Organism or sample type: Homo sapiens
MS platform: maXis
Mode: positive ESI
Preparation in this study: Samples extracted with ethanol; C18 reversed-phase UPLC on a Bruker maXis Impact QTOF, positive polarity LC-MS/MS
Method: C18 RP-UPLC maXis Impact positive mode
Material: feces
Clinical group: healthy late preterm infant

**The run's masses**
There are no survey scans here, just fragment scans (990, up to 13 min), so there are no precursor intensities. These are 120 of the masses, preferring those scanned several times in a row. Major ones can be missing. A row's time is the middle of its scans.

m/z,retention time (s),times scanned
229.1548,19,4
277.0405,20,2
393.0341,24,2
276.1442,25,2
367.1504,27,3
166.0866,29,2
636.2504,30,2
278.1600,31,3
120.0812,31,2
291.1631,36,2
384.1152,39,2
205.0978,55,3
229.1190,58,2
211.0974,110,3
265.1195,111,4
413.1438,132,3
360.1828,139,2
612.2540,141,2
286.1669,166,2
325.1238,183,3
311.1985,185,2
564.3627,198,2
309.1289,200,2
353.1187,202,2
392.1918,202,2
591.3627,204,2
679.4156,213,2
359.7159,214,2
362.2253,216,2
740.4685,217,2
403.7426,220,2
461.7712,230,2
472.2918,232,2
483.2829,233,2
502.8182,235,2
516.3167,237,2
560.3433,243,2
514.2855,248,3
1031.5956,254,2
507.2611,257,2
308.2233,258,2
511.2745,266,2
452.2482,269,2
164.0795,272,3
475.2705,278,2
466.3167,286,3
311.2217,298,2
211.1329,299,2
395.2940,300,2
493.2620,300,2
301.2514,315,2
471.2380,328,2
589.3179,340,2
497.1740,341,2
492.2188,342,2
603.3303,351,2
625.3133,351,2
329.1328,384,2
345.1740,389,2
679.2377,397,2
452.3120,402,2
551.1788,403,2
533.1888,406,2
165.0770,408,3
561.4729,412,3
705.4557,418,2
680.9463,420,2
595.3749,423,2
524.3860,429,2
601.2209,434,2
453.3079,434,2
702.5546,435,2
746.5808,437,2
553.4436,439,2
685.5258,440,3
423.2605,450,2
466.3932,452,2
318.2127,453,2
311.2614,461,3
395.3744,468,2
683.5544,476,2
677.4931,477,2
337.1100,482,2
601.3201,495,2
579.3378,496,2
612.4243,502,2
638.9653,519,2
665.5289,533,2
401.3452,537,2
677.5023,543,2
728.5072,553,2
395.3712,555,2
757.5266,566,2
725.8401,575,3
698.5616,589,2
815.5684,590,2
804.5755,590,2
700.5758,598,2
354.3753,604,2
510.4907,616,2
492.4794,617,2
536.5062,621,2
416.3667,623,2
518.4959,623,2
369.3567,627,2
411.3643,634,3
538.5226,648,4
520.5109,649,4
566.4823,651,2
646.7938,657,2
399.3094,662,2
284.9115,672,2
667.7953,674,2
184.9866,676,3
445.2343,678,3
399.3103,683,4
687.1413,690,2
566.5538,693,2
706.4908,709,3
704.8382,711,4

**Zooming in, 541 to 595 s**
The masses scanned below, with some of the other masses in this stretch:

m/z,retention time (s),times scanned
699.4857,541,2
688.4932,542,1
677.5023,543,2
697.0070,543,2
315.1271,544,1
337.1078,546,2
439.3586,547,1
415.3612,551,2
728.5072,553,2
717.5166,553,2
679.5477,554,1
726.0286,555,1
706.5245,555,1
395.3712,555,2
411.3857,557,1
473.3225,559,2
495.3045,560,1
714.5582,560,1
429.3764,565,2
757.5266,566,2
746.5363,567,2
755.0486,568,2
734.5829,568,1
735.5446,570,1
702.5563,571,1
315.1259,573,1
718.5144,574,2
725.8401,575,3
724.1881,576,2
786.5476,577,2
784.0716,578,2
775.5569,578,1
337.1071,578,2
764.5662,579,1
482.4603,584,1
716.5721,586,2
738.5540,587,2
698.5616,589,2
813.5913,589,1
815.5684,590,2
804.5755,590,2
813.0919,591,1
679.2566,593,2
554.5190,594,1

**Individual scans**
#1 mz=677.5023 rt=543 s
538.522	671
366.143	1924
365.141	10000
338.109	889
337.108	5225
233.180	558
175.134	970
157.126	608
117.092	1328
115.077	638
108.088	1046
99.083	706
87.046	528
Ion formula probably C37H70N2NaO7+. A better scan would help confirm this.

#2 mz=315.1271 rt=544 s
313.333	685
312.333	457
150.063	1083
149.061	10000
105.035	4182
Likely Diethylene glycol dibenzoate, O=C(OCCOCCOC(=O)c1ccccc1)c1ccccc1 or a close isomer (C18H18O5, [M+H]+). (p = 0.89).
Ranked candidates for C18H18O5 [M+H]+: Diethylene glycol dibenzoate, O=C(OCCOCCOC(=O)c1ccccc1)c1ccccc1: 45% | other: 55%

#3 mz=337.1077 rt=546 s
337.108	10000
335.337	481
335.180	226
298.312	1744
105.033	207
Ion formula probably C18H18NaO5+. A better scan would help confirm this.

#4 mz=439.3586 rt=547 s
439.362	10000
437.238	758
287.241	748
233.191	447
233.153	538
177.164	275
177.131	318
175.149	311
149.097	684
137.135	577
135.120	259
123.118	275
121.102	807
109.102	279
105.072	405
Ion formula C30H47O2+; adduct and structure open. A better scan would help confirm this. (p = 0.97)

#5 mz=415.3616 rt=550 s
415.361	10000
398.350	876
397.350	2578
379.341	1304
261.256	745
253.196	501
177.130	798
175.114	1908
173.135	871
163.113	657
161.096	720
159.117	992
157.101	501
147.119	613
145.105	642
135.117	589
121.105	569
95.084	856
Neutral losses: H2O to 397.350, 2 H2O to 379.341. Likely formula C28H46O2 ([M+H]+, ion C28H47O2+). (p = 0.81).
Ranked candidates for C28H46O2 [M+H]+: CC(C)C(C)CCC(C)C1CCC2C3C(C=O)=C4CC(O)CCC4(C)C3CCC12C: 17% | 7-Ketocampesterol, CC(C)C(C)CCC(C)C1CCC2C3C(=O)C=C4CC(O)CCC4(C)C3CCC12C: 12% | CCC(CCCC1CCC2C3C(=O)C=C4CC(O)CCC4(C)C3CCC12C)C(C)C: 3% | other: 68%

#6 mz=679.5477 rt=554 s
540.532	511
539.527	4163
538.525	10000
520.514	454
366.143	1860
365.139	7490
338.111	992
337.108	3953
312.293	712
Neutral losses: C2H8NO4P to 538.525. Ion formula probably C36H76N2O7P+. (p = 0.61)

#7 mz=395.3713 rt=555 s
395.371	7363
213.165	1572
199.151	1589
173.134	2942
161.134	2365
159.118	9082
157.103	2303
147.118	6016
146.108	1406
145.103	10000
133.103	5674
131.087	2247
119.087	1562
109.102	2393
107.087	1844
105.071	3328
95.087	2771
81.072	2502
Ion formula probably C29H47+. (p = 0.88). Likely class: Steroids and steroid derivatives.
Ranked candidates: Ikshusterol, CCC(CCC(C)C1CCC2C3C(O)C=C4CC(O)CCC4(C)C3CCC12C)C(C)C as [M+H-2H2O]+: 19% | Stigmast-4-ene-3,6-diol, CCC(CCC(C)C1CCC2C3CC(O)C4=CC(O)CCC4(C)C3CCC12C)C(C)C as [M+H-2H2O]+: 4% | CCC(CCC(C)C1CCC2C3C=CC4=CC=CCC4(C)C3CCC12C)C(C)C as [M+H]+: 4% | other: 73%

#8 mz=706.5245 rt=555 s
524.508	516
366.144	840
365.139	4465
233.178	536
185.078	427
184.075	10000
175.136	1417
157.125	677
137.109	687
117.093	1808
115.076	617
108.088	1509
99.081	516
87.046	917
By mass alone: 157.125 C9H17O2+, 137.109 C8H13N2+, 87.046 C4H7O2+.

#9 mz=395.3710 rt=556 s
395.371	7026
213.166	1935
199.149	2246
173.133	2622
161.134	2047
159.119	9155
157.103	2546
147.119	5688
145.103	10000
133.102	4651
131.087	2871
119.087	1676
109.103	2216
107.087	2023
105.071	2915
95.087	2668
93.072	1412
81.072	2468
Ion formula probably C29H47+. (p = 0.88).
Ranked candidates: Ikshusterol, CCC(CCC(C)C1CCC2C3C(O)C=C4CC(O)CCC4(C)C3CCC12C)C(C)C as [M+H-2H2O]+: 19% | Stigmast-4-ene-3,6-diol, CCC(CCC(C)C1CCC2C3CC(O)C4=CC(O)CCC4(C)C3CCC12C)C(C)C as [M+H-2H2O]+: 4% | CCC(CCC(C)C1CCC2C3C=CC4=CC=CCC4(C)C3CCC12C)C(C)C as [M+H]+: 4% | other: 73%

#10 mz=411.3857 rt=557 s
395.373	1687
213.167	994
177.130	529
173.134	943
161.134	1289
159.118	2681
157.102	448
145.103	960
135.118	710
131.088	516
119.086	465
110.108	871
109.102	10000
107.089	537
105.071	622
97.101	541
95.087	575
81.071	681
Likely formula C26H50O3 ([M+H]+, ion C26H51O3+). A better scan would help confirm this. (p = 0.87)

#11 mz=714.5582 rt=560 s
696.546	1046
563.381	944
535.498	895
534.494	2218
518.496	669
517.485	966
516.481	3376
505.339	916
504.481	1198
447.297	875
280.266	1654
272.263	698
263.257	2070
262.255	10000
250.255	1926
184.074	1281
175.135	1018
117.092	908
Neutral losses: H2O to 696.546, C6H12O6 to 534.494. Assigned product ions: 534.494 C34H64NO3+, 516.481 C34H62NO2+, 504.481 C33H62NO2+, 280.266 C18H34NO+, 262.255 C18H32N+, 250.255 C17H32N+. A weak lead: HexCer 34:2;O3, C40H75NO9, [M+H]+. (p = 0.93)

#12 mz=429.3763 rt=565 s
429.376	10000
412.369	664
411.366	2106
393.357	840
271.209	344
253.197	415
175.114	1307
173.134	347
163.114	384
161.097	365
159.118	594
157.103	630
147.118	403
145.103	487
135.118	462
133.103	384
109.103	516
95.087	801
Neutral losses: H2O to 411.366, 2 H2O to 393.357. Tentatively CCC(CCC(C)C1CCC2C3C(=O)C=C4CC(O)CCC4(C)C3CCC12C)C(C)C or a related isomer (C29H48O2, [M+H]+). (p = 0.51). Likely class: Steroids and steroid derivatives.
Ranked candidates for C29H48O2 [M+H]+: CCC(CCC(C)C1CCC2C3C(=O)C=C4CC(O)CCC4(C)C3CCC12C)C(C)C: 24% | 6alpha-hydroxystigmast-4-en-3-one, CCC(CCC(C)C1CCC2C3CC(O)C4=CC(=O)CCC4(C)C3CCC12C)C(C)C: 10% | CCC(CCC(C)C1CCC2C3C(C=O)=C4CC(O)CCC4(C)C3CCC12C)C(C)C: 5% | other: 61%

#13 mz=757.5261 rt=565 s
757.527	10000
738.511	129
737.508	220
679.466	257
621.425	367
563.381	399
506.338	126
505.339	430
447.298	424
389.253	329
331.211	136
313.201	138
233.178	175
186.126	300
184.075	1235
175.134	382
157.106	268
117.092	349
Ion formula probably C42H75N2NaO6P+. Another ion of the same compound would help confirm this. (p = 0.86)

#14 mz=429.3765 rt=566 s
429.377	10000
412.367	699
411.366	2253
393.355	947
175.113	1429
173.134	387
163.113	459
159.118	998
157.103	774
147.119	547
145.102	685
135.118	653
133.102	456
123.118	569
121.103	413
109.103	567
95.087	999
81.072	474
Neutral losses: H2O to 411.366, 2 H2O to 393.355. Tentatively CCC(CCC(C)C1CCC2C3C(=O)C=C4CC(O)CCC4(C)C3CCC12C)C(C)C or a related isomer (C29H48O2, [M+H]+). (p = 0.51). Likely class: Steroids and steroid derivatives.
Ranked candidates for C29H48O2 [M+H]+: CCC(CCC(C)C1CCC2C3C(=O)C=C4CC(O)CCC4(C)C3CCC12C)C(C)C: 24% | 6alpha-hydroxystigmast-4-en-3-one, CCC(CCC(C)C1CCC2C3CC(O)C4=CC(=O)CCC4(C)C3CCC12C)C(C)C: 10% | CCC(CCC(C)C1CCC2C3C(C=O)=C4CC(O)CCC4(C)C3CCC12C)C(C)C: 5% | other: 61%

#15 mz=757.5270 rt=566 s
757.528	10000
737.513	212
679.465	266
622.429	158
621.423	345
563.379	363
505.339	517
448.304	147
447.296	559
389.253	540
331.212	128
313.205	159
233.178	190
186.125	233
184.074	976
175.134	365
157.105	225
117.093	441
Ion formula probably C42H75N2NaO6P+. Another ion of the same compound would help confirm this. (p = 0.87)

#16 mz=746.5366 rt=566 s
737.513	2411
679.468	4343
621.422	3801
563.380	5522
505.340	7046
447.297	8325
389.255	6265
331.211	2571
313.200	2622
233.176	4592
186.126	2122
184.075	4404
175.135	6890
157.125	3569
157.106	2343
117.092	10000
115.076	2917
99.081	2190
Formula candidates: C40H77NO9P+ 0.36.

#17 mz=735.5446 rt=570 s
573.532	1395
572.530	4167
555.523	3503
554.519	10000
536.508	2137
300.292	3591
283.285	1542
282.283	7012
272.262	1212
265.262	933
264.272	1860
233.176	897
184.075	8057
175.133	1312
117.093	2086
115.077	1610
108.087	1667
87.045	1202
Ion formula probably C42H76N2O6P+. A better scan would help confirm this. (p = 0.76)

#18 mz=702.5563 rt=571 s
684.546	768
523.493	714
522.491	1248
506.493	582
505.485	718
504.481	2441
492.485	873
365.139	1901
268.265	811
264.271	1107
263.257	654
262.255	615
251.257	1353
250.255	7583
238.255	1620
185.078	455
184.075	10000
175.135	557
Neutral losses: C6H12O6 to 522.491. Formula candidates: C39H76NO9+ 0.70. If right, neutral C39H75NO9, [M+H]+.

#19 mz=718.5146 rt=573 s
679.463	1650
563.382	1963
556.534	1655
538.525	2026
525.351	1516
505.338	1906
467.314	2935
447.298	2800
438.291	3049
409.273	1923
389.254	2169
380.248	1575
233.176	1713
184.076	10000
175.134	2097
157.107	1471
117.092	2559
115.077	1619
Ion formula probably C42H73NO6P+. Another ion of the same compound would help confirm this. (p = 0.67)

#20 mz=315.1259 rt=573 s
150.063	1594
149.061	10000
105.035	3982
Likely Diethylene glycol dibenzoate, O=C(OCCOCCOC(=O)c1ccccc1)c1ccccc1 or a close isomer (C18H18O5, [M+H]+). (p = 0.89).
Ranked candidates for C18H18O5 [M+H]+: Diethylene glycol dibenzoate, O=C(OCCOCCOC(=O)c1ccccc1)c1ccccc1: 45% | other: 55%

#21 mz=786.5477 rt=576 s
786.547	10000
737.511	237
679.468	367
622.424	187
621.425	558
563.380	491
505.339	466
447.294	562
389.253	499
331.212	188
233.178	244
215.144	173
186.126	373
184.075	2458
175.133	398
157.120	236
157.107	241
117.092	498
Ion formula probably C44H78NNaO7P+. Another ion of the same compound would help confirm this. (p = 0.73)

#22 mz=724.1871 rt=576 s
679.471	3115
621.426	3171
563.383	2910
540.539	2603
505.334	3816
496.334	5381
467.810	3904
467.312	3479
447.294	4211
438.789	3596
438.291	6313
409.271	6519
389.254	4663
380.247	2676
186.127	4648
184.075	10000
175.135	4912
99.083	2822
By mass alone: 99.083 C6H11O+.

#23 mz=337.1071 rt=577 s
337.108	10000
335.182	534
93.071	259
Ion formula probably C18H18NaO5+. A better scan would help confirm this.

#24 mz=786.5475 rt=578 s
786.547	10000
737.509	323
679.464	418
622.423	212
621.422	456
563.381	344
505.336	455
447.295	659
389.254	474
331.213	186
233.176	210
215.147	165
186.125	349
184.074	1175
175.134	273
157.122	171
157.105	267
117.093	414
Ion formula probably C44H78NNaO7P+. Another ion of the same compound would help confirm this. (p = 0.74)

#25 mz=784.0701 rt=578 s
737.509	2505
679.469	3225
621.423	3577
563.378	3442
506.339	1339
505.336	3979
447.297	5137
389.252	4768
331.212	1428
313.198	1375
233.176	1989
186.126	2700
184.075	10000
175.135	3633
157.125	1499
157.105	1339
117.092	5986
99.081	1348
By mass alone: 157.125 C9H17O2+.

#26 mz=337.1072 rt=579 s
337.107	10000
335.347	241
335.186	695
Ion formula probably C18H18NaO5+. A better scan would help confirm this.

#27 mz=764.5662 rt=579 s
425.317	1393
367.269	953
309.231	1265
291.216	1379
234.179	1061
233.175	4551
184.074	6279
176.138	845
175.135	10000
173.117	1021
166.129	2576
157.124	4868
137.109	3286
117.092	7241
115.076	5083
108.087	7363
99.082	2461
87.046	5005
A weak lead: PC O-36:6, C44H78NO7P, [M+H]+. A better scan would help confirm this. (p = 0.68)

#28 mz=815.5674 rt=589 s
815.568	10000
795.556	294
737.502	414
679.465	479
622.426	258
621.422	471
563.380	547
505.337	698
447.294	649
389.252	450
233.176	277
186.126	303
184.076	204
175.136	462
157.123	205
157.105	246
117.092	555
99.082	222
Ion formula probably C46H81NaO8P+. Another ion of the same compound would help confirm this. (p = 0.65)

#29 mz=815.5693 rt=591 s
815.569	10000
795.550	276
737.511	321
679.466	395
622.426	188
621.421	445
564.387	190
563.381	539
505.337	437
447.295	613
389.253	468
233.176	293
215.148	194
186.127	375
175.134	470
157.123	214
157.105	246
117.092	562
Ion formula probably C46H81NaO8P+. Another ion of the same compound would help confirm this. (p = 0.66)

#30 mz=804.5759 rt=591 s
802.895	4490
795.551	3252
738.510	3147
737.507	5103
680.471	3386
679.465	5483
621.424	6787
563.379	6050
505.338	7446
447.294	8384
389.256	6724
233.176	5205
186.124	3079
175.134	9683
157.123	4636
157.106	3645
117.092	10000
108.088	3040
Unassigned.

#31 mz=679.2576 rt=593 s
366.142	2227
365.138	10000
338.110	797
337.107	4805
Formula candidates: C40H39O10+ 0.19.

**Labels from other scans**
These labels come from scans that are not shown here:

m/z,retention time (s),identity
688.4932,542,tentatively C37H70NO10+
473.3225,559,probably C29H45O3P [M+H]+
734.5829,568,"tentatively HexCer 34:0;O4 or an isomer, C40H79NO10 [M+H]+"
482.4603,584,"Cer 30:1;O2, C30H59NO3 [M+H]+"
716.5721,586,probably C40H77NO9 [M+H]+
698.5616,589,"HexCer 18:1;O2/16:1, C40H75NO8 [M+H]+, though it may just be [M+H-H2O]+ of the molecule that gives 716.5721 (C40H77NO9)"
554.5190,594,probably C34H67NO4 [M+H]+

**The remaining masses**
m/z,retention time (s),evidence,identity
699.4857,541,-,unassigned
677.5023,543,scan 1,tentatively C37H70N2NaO7+
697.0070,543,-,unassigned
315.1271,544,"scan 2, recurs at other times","likely Diethylene glycol dibenzoate or an isomer, C18H18O5 [M+H]+, usually a lab contaminant (perhaps background, or a peak's tail)"
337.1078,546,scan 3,tentatively C18H18NaO5+
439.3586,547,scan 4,probably C30H47O2+
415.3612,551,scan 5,probably C28H46O2 [M+H]+
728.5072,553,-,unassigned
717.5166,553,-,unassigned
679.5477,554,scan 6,tentatively C36H76N2O7P+
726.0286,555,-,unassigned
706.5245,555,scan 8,unassigned
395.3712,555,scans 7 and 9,tentatively C29H47+
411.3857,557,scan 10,probably C26H50O3 [M+H]+
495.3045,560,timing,probably [M+Na]+ of the molecule that gives 473.3225 (C29H45O3P)
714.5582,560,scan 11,"tentatively HexCer 34:2;O3, C40H75NO9 [M+H]+"
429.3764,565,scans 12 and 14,"tentatively CCC(CCC(C)C1CCC2C3C(=O)C=C4CC(O)CCC4(C)C3CCC12C)C(C)C or an isomer, C29H48O2 [M+H]+"
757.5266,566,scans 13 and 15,tentatively C42H75N2NaO6P+
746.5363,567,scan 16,unassigned
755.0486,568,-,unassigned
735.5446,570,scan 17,tentatively C42H76N2O6P+
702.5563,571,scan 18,unassigned
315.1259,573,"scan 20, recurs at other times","likely Diethylene glycol dibenzoate or an isomer, C18H18O5 [M+H]+, usually a lab contaminant (perhaps background, or a peak's tail)"
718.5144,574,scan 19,tentatively C42H73NO6P+
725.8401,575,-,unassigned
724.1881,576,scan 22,unassigned
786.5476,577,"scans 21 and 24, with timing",probably [M+Na]+ of the molecule that gives 764.5662 (tentatively PC O-36:6)
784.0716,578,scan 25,unassigned
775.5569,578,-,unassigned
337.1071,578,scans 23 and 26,tentatively C18H18NaO5+
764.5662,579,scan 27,"tentatively PC O-36:6, C44H78NO7P [M+H]+"
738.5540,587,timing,probably [M+Na]+ of the molecule that gives 716.5721 (C40H77NO9)
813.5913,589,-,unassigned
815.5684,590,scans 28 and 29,tentatively C46H81NaO8P+
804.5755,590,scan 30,unassigned
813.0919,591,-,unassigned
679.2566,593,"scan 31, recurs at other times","unassigned (perhaps background, or a peak's tail)"

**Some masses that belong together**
- At 559 s, 2 masses probably come from one molecule, C29H45O3P: 473.3225 [M+H]+ and 495.3045 [M+Na]+.
- At 579 s, 2 masses probably come from one molecule, tentatively PC O-36:6 (C44H78NO7P): 764.5662 [M+H]+ and 786.5476 [M+Na]+.
- At 586 s, 2 masses probably come from one molecule, C40H77NO9: 716.5721 [M+H]+ and 738.5540 [M+Na]+.